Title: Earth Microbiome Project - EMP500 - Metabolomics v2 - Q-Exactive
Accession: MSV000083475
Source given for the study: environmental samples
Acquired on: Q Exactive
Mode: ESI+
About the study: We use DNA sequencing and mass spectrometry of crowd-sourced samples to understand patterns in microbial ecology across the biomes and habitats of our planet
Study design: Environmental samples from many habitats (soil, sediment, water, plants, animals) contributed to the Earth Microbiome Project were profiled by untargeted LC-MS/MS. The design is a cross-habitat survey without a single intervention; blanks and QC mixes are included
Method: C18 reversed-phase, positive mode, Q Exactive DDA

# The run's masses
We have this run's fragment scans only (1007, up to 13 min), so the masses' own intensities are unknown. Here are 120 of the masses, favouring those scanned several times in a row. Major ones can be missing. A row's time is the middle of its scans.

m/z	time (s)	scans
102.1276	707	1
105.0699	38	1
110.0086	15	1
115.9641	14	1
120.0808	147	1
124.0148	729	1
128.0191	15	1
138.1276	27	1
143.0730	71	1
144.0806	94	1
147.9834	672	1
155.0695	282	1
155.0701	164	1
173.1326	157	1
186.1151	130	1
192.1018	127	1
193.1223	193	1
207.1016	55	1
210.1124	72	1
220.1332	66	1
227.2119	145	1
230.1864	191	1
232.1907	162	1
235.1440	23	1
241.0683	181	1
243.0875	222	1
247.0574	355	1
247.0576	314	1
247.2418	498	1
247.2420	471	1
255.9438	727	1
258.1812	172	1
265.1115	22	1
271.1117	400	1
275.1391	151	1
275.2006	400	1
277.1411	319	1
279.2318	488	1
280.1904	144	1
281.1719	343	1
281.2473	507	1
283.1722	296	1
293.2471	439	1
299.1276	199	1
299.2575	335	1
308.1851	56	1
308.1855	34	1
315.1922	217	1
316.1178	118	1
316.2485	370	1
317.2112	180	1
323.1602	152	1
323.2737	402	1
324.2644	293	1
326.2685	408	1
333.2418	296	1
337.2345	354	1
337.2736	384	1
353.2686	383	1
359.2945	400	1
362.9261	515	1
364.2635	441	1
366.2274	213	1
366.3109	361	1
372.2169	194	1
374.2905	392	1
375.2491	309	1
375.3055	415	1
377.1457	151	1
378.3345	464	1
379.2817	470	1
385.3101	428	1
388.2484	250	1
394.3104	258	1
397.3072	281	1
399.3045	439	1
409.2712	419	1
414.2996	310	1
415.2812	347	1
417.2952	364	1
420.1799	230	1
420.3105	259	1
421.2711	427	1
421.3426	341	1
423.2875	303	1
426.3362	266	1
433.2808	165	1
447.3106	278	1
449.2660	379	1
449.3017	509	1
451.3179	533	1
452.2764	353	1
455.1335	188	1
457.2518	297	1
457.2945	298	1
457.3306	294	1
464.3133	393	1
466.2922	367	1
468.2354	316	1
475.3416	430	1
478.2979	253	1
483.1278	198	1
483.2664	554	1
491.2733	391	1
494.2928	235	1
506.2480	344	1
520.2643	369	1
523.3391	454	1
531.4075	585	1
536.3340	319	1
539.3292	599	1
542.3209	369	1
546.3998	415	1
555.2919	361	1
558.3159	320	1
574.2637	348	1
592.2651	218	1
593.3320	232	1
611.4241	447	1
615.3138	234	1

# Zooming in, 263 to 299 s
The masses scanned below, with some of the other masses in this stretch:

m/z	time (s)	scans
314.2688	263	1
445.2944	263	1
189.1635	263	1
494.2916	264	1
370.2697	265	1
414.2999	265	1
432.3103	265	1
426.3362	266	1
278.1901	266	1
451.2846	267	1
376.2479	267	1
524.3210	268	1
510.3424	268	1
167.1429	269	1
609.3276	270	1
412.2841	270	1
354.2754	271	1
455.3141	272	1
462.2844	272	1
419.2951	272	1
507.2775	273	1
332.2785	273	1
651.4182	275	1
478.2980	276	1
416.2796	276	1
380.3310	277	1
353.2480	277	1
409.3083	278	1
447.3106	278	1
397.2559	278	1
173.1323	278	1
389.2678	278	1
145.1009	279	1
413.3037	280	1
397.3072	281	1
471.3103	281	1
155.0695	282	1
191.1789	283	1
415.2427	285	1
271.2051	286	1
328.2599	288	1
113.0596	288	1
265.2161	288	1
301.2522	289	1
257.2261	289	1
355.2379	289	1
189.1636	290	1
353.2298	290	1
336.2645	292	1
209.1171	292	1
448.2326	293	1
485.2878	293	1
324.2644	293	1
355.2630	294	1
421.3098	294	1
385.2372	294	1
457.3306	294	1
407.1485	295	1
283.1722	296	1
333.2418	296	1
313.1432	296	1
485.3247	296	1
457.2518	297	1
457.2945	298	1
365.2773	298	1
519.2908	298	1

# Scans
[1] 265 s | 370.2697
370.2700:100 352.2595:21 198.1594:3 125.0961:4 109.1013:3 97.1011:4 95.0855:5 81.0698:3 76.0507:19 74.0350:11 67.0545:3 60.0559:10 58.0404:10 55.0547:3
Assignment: Best ion formula, uncertain: C19H36N3O4+.
Assigned peaks:
370.2700 precursor
352.2595 C19H34N3O3+ (H2O lost)
198.1594 C10H20N3O+
125.0961 C8H13O+
109.1013 C8H13+
97.1011 C7H13+
95.0855 C7H11+
81.0698 C6H9+
67.0545 C5H7+
55.0547 C4H7+

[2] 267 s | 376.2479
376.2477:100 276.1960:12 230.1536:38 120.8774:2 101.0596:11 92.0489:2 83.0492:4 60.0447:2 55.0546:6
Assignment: The ion is C22H34NO4+.
Assigned peaks:
376.2477 precursor
276.1960 C17H26NO2+
230.1536 C15H20NO+
101.0596 C5H9O2+
92.0489 C6H6N+
83.0492 C5H7O+
60.0447 C2H6NO+
55.0546 C4H7+

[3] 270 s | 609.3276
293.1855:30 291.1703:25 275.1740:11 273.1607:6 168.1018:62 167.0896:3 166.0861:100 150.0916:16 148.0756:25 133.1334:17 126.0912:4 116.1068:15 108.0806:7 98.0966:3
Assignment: The ion is C33H45N4O7+. Class: Tetrapyrroles and derivatives.
Assigned peaks:
293.1855 C16H25N2O3+
291.1703 C16H23N2O3+
168.1018 C9H14NO2+
166.0861 C9H12NO2+
150.0916 C9H12NO+
148.0756 C9H10NO+
133.1334 C6H17N2O+
116.1068 C6H14NO+
108.0806 C7H10N+

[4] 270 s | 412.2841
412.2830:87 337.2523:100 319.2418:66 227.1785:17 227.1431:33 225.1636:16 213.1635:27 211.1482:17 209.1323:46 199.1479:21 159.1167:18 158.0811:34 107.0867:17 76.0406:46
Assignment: Likely formula C26H41NO5 ([M+H-2H2O]+, ion C26H38NO3+). Class: Steroids and steroid derivatives.
Assigned peaks:
412.2830 precursor
337.2523 C24H33O+ (C2H5NO2 lost)
319.2418 C24H31+ (C2H7NO3 lost)
227.1785 C17H23+
227.1431 C16H19O+
225.1636 C17H21+
213.1635 C16H21+
211.1482 C16H19+
209.1323 C16H17+
199.1479 C15H19+
159.1167 C12H15+
158.0811 C7H12NO3+

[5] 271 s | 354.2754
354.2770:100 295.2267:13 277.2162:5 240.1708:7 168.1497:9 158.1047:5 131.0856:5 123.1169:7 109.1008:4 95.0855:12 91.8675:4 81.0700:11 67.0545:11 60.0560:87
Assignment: Likely formula C19H35N3O3 ([M+H]+, ion C19H36N3O3+). This scan alone may not settle the call.
Assigned peaks:
354.2770 precursor
295.2267 C18H31O3+ (CH5N3 lost)
277.2162 C18H29O2+ (CH7N3O lost)
240.1708 C12H22N3O2+
168.1497 C9H18N3+
131.0856 C10H11+
123.1169 C9H15+
109.1008 C8H13+
95.0855 C7H11+
81.0700 C6H9+
67.0545 C5H7+

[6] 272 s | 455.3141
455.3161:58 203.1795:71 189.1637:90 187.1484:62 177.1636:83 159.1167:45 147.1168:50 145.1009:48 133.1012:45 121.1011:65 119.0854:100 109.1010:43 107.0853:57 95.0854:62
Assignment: Level 3: related to the [M+H-H2O]+ ion of Asiatic Acid, CC1CCC2(C(=O)O)CCC3(C)C(=CCC4C5(C)CC(O)C(O)C(C)(CO)C5CCC43C)C2C1C, with -CH4 (-16.0313 Da). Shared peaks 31, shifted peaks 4. That gives C29H43O4+. The scaffold is a hypothesis.
Assigned peaks:
455.3161 precursor
203.1795 C15H23+
189.1637 C14H21+
187.1484 C14H19+
177.1636 C13H21+
159.1167 C12H15+
147.1168 C11H15+
145.1009 C11H13+
133.1012 C10H13+
121.1011 C9H13+
119.0854 C9H11+
109.1010 C8H13+
107.0853 C8H11+
95.0854 C7H11+

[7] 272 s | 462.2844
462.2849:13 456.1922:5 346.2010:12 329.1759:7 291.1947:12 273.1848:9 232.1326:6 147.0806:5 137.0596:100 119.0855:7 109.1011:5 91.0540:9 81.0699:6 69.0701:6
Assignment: Best ion formula, uncertain: C26H40NO6+.
Assigned peaks:
462.2849 precursor
346.2010 C20H28NO4+
291.1947 C18H27O3+
273.1848 C18H25O2+
232.1326 C14H18NO2+
147.0806 C10H11O+
137.0596 C8H9O2+
119.0855 C9H11+
109.1011 C8H13+
91.0540 C7H7+
81.0699 C6H9+
69.0701 C5H9+

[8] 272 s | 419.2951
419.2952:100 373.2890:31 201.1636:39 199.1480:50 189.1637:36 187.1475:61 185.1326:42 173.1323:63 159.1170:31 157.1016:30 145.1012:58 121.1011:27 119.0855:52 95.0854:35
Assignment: The ion is C29H39O2+.
Assigned peaks:
419.2952 precursor
373.2890 C28H37+ (CH2O2 lost)
201.1636 C15H21+
199.1480 C15H19+
189.1637 C14H21+
187.1475 C14H19+
185.1326 C14H17+
173.1323 C13H17+
159.1170 C12H15+
157.1016 C12H13+
145.1012 C11H13+
121.1011 C9H13+
119.0855 C9H11+
95.0854 C7H11+

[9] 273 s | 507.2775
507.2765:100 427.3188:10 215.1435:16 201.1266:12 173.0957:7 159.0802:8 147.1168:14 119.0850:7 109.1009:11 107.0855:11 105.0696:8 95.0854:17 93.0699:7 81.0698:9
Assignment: Fragments with one fitting formula: 147.1168 C11H15+, 119.0850 C9H11+, 109.1009 C8H13+, 107.0855 C8H11+, 105.0696 C8H9+, 95.0854 C7H11+, 93.0699 C7H9+, 81.0698 C6H9+. No formula scored well. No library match.

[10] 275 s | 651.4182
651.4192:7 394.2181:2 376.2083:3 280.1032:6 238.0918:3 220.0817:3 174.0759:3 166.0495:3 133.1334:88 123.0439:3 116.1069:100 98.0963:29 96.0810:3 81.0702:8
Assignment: Best ion formula, uncertain: C33H60N2NaO9+.
Assigned peaks:
651.4192 precursor
280.1032 C10H18NO8+
133.1334 C6H17N2O+
116.1069 C6H14NO+
98.0963 C6H12N+
81.0702 C6H9+

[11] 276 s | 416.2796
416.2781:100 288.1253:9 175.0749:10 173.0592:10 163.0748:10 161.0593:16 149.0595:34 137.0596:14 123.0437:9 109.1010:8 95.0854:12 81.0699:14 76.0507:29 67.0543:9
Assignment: Best ion formula, uncertain: C25H38NO4+.
Assigned peaks:
416.2781 precursor
175.0749 C11H11O2+
173.0592 C11H9O2+
163.0748 C10H11O2+
161.0593 C10H9O2+
149.0595 C9H9O2+
137.0596 C8H9O2+
123.0437 C7H7O2+
109.1010 C8H13+
95.0854 C7H11+
81.0699 C6H9+
67.0543 C5H7+

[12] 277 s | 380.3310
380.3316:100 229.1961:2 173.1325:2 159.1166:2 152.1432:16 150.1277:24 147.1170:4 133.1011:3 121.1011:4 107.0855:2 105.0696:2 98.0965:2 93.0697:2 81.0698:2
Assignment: Level 4: C27H42N+.
Assigned peaks:
380.3316 precursor
173.1325 C13H17+
159.1166 C12H15+
152.1432 C10H18N+
150.1277 C10H16N+
147.1170 C11H15+
133.1011 C10H13+
121.1011 C9H13+
107.0855 C8H11+
105.0696 C8H9+
98.0965 C6H12N+
93.0697 C7H9+
81.0698 C6H9+

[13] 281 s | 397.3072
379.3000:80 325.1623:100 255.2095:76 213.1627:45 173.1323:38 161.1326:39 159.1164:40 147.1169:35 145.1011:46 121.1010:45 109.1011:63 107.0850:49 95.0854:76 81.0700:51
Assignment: Best ion formula, uncertain: C22H41N2O4+. Class: Carboxylic acids and derivatives. This scan alone may not settle the call.
Assigned peaks:
173.1323 C13H17+
161.1326 C12H17+
159.1164 C12H15+
147.1169 C11H15+
145.1011 C11H13+
121.1010 C9H13+
109.1011 C8H13+
107.0850 C8H11+
95.0854 C7H11+
81.0700 C6H9+

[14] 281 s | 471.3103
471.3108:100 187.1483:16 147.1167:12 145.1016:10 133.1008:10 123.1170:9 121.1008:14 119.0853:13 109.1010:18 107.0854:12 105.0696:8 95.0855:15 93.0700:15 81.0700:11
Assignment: The ion is C29H43O5+.
Assigned peaks:
471.3108 precursor
187.1483 C14H19+
147.1167 C11H15+
145.1016 C11H13+
133.1008 C10H13+
123.1170 C9H15+
121.1008 C9H13+
119.0853 C9H11+
109.1010 C8H13+
107.0854 C8H11+
105.0696 C8H9+
95.0855 C7H11+
93.0700 C7H9+
81.0700 C6H9+

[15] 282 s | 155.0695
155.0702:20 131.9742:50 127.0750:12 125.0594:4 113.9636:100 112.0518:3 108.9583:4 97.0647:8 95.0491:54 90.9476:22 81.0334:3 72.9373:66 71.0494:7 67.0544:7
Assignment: The ion is C8H11O3+. Some main peaks are unassigned, so the spectrum may be mixed.

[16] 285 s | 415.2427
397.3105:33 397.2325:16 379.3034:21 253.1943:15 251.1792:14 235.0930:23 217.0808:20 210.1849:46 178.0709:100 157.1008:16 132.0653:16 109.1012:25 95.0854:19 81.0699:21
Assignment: Mass differences fit H2O to 397.2325. Fragments with one fitting formula: 157.1008 C12H13+, 132.0653 C5H10NO3+, 109.1012 C8H13+, 95.0854 C7H11+, 81.0699 C6H9+. No formula scored well. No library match.

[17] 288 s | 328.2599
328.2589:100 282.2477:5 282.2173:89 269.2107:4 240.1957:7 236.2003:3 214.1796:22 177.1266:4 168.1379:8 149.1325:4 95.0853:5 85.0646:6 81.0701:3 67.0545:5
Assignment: Mass differences fit C2H6O to 282.2173. Fragments with one fitting formula: 168.1379 C10H18NO+, 95.0853 C7H11+, 85.0646 C5H9O+, 67.0545 C5H7+. Tentative formulas, best first: C17H34N3O3+ 0.23. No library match.

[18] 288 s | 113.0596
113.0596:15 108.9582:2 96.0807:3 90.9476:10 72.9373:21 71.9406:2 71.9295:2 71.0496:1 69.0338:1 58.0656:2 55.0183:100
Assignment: Likely formula C6H8O2 ([M+H]+, ion C6H9O2+). This scan alone may not settle the call.
Assigned peaks:
113.0596 precursor
55.0183 C3H3O+ (C3H6O lost)
Structure candidates for C6H8O2 [M+H]+, most likely first:
0.15 2-(Methoxymethyl)furan, COCc1ccco1
0.04 4-methoxy-4H-pyran, COC1C=COC=C1
0.03 3-methoxy-2-methylfuran, COc1ccoc1C
0.78 other

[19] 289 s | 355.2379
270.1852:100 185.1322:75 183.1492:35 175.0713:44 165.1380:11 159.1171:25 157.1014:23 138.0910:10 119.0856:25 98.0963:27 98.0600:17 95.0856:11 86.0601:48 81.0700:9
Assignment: Tentative formulas, best first: C22H31N2O2+ 0.65. Top candidate: [M+H]+ of C22H30N2O2. Under C22H31N2O2+: assigned ions: 270.1852 C18H24NO+, 185.1322 C14H17+, 183.1492 C10H19N2O+, 165.1380 C10H17N2+, 159.1171 C12H15+, 157.1014 C12H13+, 138.0910 C8H12NO+, 119.0856 C9H11+, 98.0963 C6H12N+, 98.0600 C5H8NO+, 95.0856 C7H11+, 86.0601 C4H8NO+, 81.0700 C6H9+. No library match.

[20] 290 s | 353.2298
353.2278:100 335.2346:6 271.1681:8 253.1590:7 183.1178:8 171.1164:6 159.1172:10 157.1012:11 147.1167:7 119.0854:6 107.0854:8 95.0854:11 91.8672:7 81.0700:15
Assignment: Best ion formula, uncertain: C18H34NaO5+. This scan alone may not settle the call.
Assigned peaks:
353.2278 precursor
171.1164 C13H15+
159.1172 C12H15+
157.1012 C12H13+
147.1167 C11H15+
119.0854 C9H11+
107.0854 C8H11+
95.0854 C7H11+
81.0700 C6H9+

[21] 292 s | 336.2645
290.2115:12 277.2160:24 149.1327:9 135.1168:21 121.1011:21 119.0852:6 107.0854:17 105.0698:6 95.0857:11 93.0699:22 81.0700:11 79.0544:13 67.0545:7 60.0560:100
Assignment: Tentative formulas, best first: C19H34N3O2+ 0.68. Top candidate: [M+H]+ of C19H33N3O2. Under C19H34N3O2+: assigned product ions: 290.2115 C18H28NO2+, 277.2160 C18H29O2+, 149.1327 C11H17+, 135.1168 C10H15+, 121.1011 C9H13+, 119.0852 C9H11+, 107.0854 C8H11+, 105.0698 C8H9+, 95.0857 C7H11+, 93.0699 C7H9+, 81.0700 C6H9+, 79.0544 C6H7+, 67.0545 C5H7+. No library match.

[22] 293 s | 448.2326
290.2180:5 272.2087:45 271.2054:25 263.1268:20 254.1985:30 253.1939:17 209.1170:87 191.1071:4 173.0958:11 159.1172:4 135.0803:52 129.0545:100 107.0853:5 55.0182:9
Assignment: Likely formula C24H30O7 ([M+NH4]+, ion C24H34NO7+). Class: Benzene and substituted derivatives.
Assigned peaks:
271.2054 C19H27O+
263.1268 C15H19O4+
209.1170 C12H17O3+
191.1071 C12H15O2+
173.0958 C12H13O+
159.1172 C12H15+
135.0803 C9H11O+
129.0545 C6H9O3+
107.0853 C8H11+
55.0182 C3H3O+
Structure candidates for C24H30O7 [M+NH4]+, most likely first:
0.20 C=CC(=O)OCC(O)COc1ccc(C(C)(C)c2ccc(OCC(O)CO)cc2)cc1 (in silico)
0.80 other

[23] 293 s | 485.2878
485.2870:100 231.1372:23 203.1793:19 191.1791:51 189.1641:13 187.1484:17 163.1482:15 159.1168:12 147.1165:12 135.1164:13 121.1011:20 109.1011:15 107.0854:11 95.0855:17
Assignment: The ion is C29H41O6+. This scan alone may not settle the call.
Assigned peaks:
485.2870 precursor
231.1372 C15H19O2+
203.1793 C15H23+
191.1791 C14H23+
189.1641 C14H21+
187.1484 C14H19+
163.1482 C12H19+
159.1168 C12H15+
147.1165 C11H15+
135.1164 C10H15+
121.1011 C9H13+
109.1011 C8H13+
107.0854 C8H11+
95.0855 C7H11+

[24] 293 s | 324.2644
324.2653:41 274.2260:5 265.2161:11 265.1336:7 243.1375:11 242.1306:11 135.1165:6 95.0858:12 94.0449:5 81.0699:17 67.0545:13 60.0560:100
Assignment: Best ion formula, uncertain: C18H34N3O2+.
Assigned peaks:
324.2653 precursor
265.2161 C17H29O2+ (CH5N3 lost)
135.1165 C10H15+
95.0858 C7H11+
81.0699 C6H9+
67.0545 C5H7+
Structure candidates for C18H33N3O2 [M+H]+, most likely first:
0.12 C=C(C)C1CCC(C)(O)C2CCC(O)(CCNC(=N)NC)C2C1
0.88 other

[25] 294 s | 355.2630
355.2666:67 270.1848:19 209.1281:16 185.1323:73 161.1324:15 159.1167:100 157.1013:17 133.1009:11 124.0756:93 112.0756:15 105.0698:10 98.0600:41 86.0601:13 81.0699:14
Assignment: Fragments with one fitting formula: 161.1324 C12H17+, 159.1167 C12H15+, 157.1013 C12H13+, 133.1009 C10H13+, 124.0756 C7H10NO+, 112.0756 C6H10NO+, 105.0698 C8H9+, 98.0600 C5H8NO+, 86.0601 C4H8NO+, 81.0699 C6H9+. No formula scored well. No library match.

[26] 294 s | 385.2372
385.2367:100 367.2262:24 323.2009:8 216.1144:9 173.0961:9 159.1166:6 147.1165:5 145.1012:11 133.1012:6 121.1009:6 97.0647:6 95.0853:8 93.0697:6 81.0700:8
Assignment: The ion is C24H33O4+. Class: Steroids and steroid derivatives.
Assigned peaks:
385.2367 precursor
367.2262 C24H31O3+ (H2O lost)
323.2009 C22H27O2+ (C2H6O2 lost)
216.1144 C14H16O2+•
173.0961 C12H13O+
159.1166 C12H15+
147.1165 C11H15+
145.1012 C11H13+
133.1012 C10H13+
121.1009 C9H13+
97.0647 C6H9O+
95.0853 C7H11+
93.0697 C7H9+
81.0700 C6H9+

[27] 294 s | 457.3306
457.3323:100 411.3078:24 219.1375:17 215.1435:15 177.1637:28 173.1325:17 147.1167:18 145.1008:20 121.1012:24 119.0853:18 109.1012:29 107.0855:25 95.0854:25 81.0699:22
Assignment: Likely formula C29H44O4 ([M+H]+, ion C29H45O4+).
Assigned peaks:
457.3323 precursor
219.1375 C14H19O2+
215.1435 C15H19O+
177.1637 C13H21+
173.1325 C13H17+
147.1167 C11H15+
145.1008 C11H13+
121.1012 C9H13+
119.0853 C9H11+
109.1012 C8H13+
107.0855 C8H11+
95.0854 C7H11+
81.0699 C6H9+
Structure candidates for C29H44O4 [M+H]+, most likely first:
0.10 CC(C)=CCCC1=C2C(CC3(C)C2CC(O)C2C4(C)CCC(O)C(C)C4CCC23C)OC1=O
0.90 other

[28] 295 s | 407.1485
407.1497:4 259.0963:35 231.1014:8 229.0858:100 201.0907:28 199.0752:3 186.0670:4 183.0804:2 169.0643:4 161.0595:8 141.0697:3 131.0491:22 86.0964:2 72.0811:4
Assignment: Best ion formula, uncertain: C24H23O6+.
Assigned peaks:
407.1497 precursor
259.0963 C15H15O4+
231.1014 C14H15O3+
229.0858 C14H13O3+
201.0907 C13H13O2+
169.0643 C12H9O+
161.0595 C10H9O2+
131.0491 C9H7O+

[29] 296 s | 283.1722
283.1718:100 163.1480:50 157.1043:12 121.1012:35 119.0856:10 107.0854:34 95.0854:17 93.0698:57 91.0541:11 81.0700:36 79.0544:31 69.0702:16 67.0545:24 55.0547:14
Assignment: Best ion formula, uncertain: C16H27O2S+. This ion alone may not settle the call.
Assigned peaks:
283.1718 precursor
163.1480 C12H19+
157.1043 C9H17S+
121.1012 C9H13+
119.0856 C9H11+
107.0854 C8H11+
95.0854 C7H11+
93.0698 C7H9+
91.0541 C7H7+
81.0700 C6H9+
79.0544 C6H7+
69.0702 C5H9+
67.0545 C5H7+
55.0547 C4H7+

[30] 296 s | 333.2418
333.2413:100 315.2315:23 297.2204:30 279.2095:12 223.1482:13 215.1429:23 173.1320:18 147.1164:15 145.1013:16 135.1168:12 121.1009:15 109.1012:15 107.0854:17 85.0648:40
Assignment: Level 3: C21H32O3 | [M+H]+ | Alfaxalone or isomer | CC(=O)C1CCC2C3CCC4CC(O)CCC4(C)C3C(=O)CC12C. (Steroids and steroid derivatives).
Assigned peaks:
333.2413 precursor
315.2315 C21H31O2+ (H2O lost)
297.2204 C21H29O+ (2 H2O lost)
215.1429 C15H19O+
173.1320 C13H17+
147.1164 C11H15+
145.1013 C11H13+
135.1168 C10H15+
121.1009 C9H13+
109.1012 C8H13+
107.0854 C8H11+
85.0648 C5H9O+

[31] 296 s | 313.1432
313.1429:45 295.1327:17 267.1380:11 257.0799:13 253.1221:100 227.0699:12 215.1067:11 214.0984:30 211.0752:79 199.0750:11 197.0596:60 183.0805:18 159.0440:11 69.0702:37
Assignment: The ion is C19H21O4+.
Assigned peaks:
313.1429 precursor
295.1327 C19H19O3+ (H2O lost)
267.1380 C18H19O2+ (CH2O2 lost)
257.0799 C15H13O4+ (C4H8 lost)
253.1221 C17H17O2+ (C2H4O2 lost)
227.0699 C14H11O3+ (C5H10O lost)
215.1067 C14H15O2+ (C5H6O2 lost)
214.0984 C14H14O2+•
211.0752 C14H11O2+
199.0750 C13H11O2+
197.0596 C13H9O2+
183.0805 C13H11O+
159.0440 C10H7O2+
69.0702 C5H9+

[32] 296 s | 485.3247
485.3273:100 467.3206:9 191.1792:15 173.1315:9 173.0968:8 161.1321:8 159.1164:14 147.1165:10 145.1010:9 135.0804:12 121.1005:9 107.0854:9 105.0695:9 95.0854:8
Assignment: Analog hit: enoxolone | CC1(C(=O)O)CCC2(C)CCC3(C)C(=CC(=O)C4C5(C)CCC(O)C(C)(C)C5CCC43C)C2C1 | [M+H-H2O]+ | delta +31.9898 | +O2. 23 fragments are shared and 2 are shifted. Ion formula C30H45O5+. The formula is firmer than the structure.
Assigned peaks:
485.3273 precursor
173.1315 C13H17+
161.1321 C12H17+
159.1164 C12H15+
147.1165 C11H15+
145.1010 C11H13+
135.0804 C9H11O+
121.1005 C9H13+
107.0854 C8H11+
105.0695 C8H9+
95.0854 C7H11+

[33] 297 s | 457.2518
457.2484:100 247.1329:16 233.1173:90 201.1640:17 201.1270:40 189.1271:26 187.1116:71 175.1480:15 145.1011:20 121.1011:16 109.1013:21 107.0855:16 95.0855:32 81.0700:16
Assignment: Fragments with one fitting formula: 145.1011 C11H13+, 121.1011 C9H13+, 109.1013 C8H13+, 107.0855 C8H11+, 95.0855 C7H11+, 81.0700 C6H9+. No formula scored well. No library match.

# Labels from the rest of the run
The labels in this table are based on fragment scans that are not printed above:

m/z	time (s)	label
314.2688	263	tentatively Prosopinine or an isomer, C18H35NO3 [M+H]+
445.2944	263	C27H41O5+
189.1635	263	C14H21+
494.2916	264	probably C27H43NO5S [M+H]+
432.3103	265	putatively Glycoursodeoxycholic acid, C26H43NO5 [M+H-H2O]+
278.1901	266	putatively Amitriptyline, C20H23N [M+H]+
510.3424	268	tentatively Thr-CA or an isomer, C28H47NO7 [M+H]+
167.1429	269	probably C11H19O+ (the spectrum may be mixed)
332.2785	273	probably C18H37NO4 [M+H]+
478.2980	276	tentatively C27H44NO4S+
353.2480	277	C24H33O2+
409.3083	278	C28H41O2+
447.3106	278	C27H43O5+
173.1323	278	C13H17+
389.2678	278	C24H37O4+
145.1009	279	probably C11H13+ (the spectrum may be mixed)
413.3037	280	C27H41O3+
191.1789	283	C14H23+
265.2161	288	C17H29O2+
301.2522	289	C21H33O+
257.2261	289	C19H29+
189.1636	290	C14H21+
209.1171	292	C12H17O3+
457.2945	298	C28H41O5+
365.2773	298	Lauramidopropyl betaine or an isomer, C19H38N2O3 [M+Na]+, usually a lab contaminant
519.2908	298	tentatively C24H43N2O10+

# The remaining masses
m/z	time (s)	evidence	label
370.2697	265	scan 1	tentatively C19H36N3O4+
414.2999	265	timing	probably [M+H-2H2O]+ of the molecule that gives 432.3103 (putatively Glycoursodeoxycholic acid)
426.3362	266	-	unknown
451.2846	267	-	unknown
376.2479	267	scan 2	C22H34NO4+
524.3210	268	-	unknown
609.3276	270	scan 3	C33H45N4O7+
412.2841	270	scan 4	probably C26H41NO5 [M+H-2H2O]+
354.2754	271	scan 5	probably C19H35N3O3 [M+H]+
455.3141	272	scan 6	C29H43O4+
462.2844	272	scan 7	tentatively C26H40NO6+
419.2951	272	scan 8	C29H39O2+
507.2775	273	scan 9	unknown
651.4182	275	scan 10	tentatively C33H60N2NaO9+
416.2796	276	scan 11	tentatively C25H38NO4+
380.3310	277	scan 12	C27H42N+
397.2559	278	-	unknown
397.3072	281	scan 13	tentatively C22H41N2O4+
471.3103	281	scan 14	C29H43O5+
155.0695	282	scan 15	probably C8H11O3+ (the spectrum may be mixed)
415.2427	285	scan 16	unknown
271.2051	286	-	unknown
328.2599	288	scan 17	unknown
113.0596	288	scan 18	probably C6H8O2 [M+H]+
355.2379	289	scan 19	unknown
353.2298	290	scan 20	tentatively C18H34NaO5+
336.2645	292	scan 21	unknown
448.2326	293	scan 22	probably C24H30O7 [M+NH4]+
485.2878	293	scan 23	probably C29H41O6+
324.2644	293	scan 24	tentatively C18H34N3O2+
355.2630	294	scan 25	unknown
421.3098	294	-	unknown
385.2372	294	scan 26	C24H33O4+
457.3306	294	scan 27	probably C29H44O4 [M+H]+
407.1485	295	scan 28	tentatively C24H23O6+
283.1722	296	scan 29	tentatively C16H27O2S+
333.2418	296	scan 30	tentatively Alfaxalone or an isomer, C21H32O3 [M+H]+
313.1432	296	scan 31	C19H21O4+
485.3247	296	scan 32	C30H45O5+
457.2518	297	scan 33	unknown

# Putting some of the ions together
- At 265 s, 2 masses probably come from one molecule, putatively Glycoursodeoxycholic acid (C26H43NO5): 432.3103 [M+H-H2O]+ and 414.2999 [M+H-2H2O]+.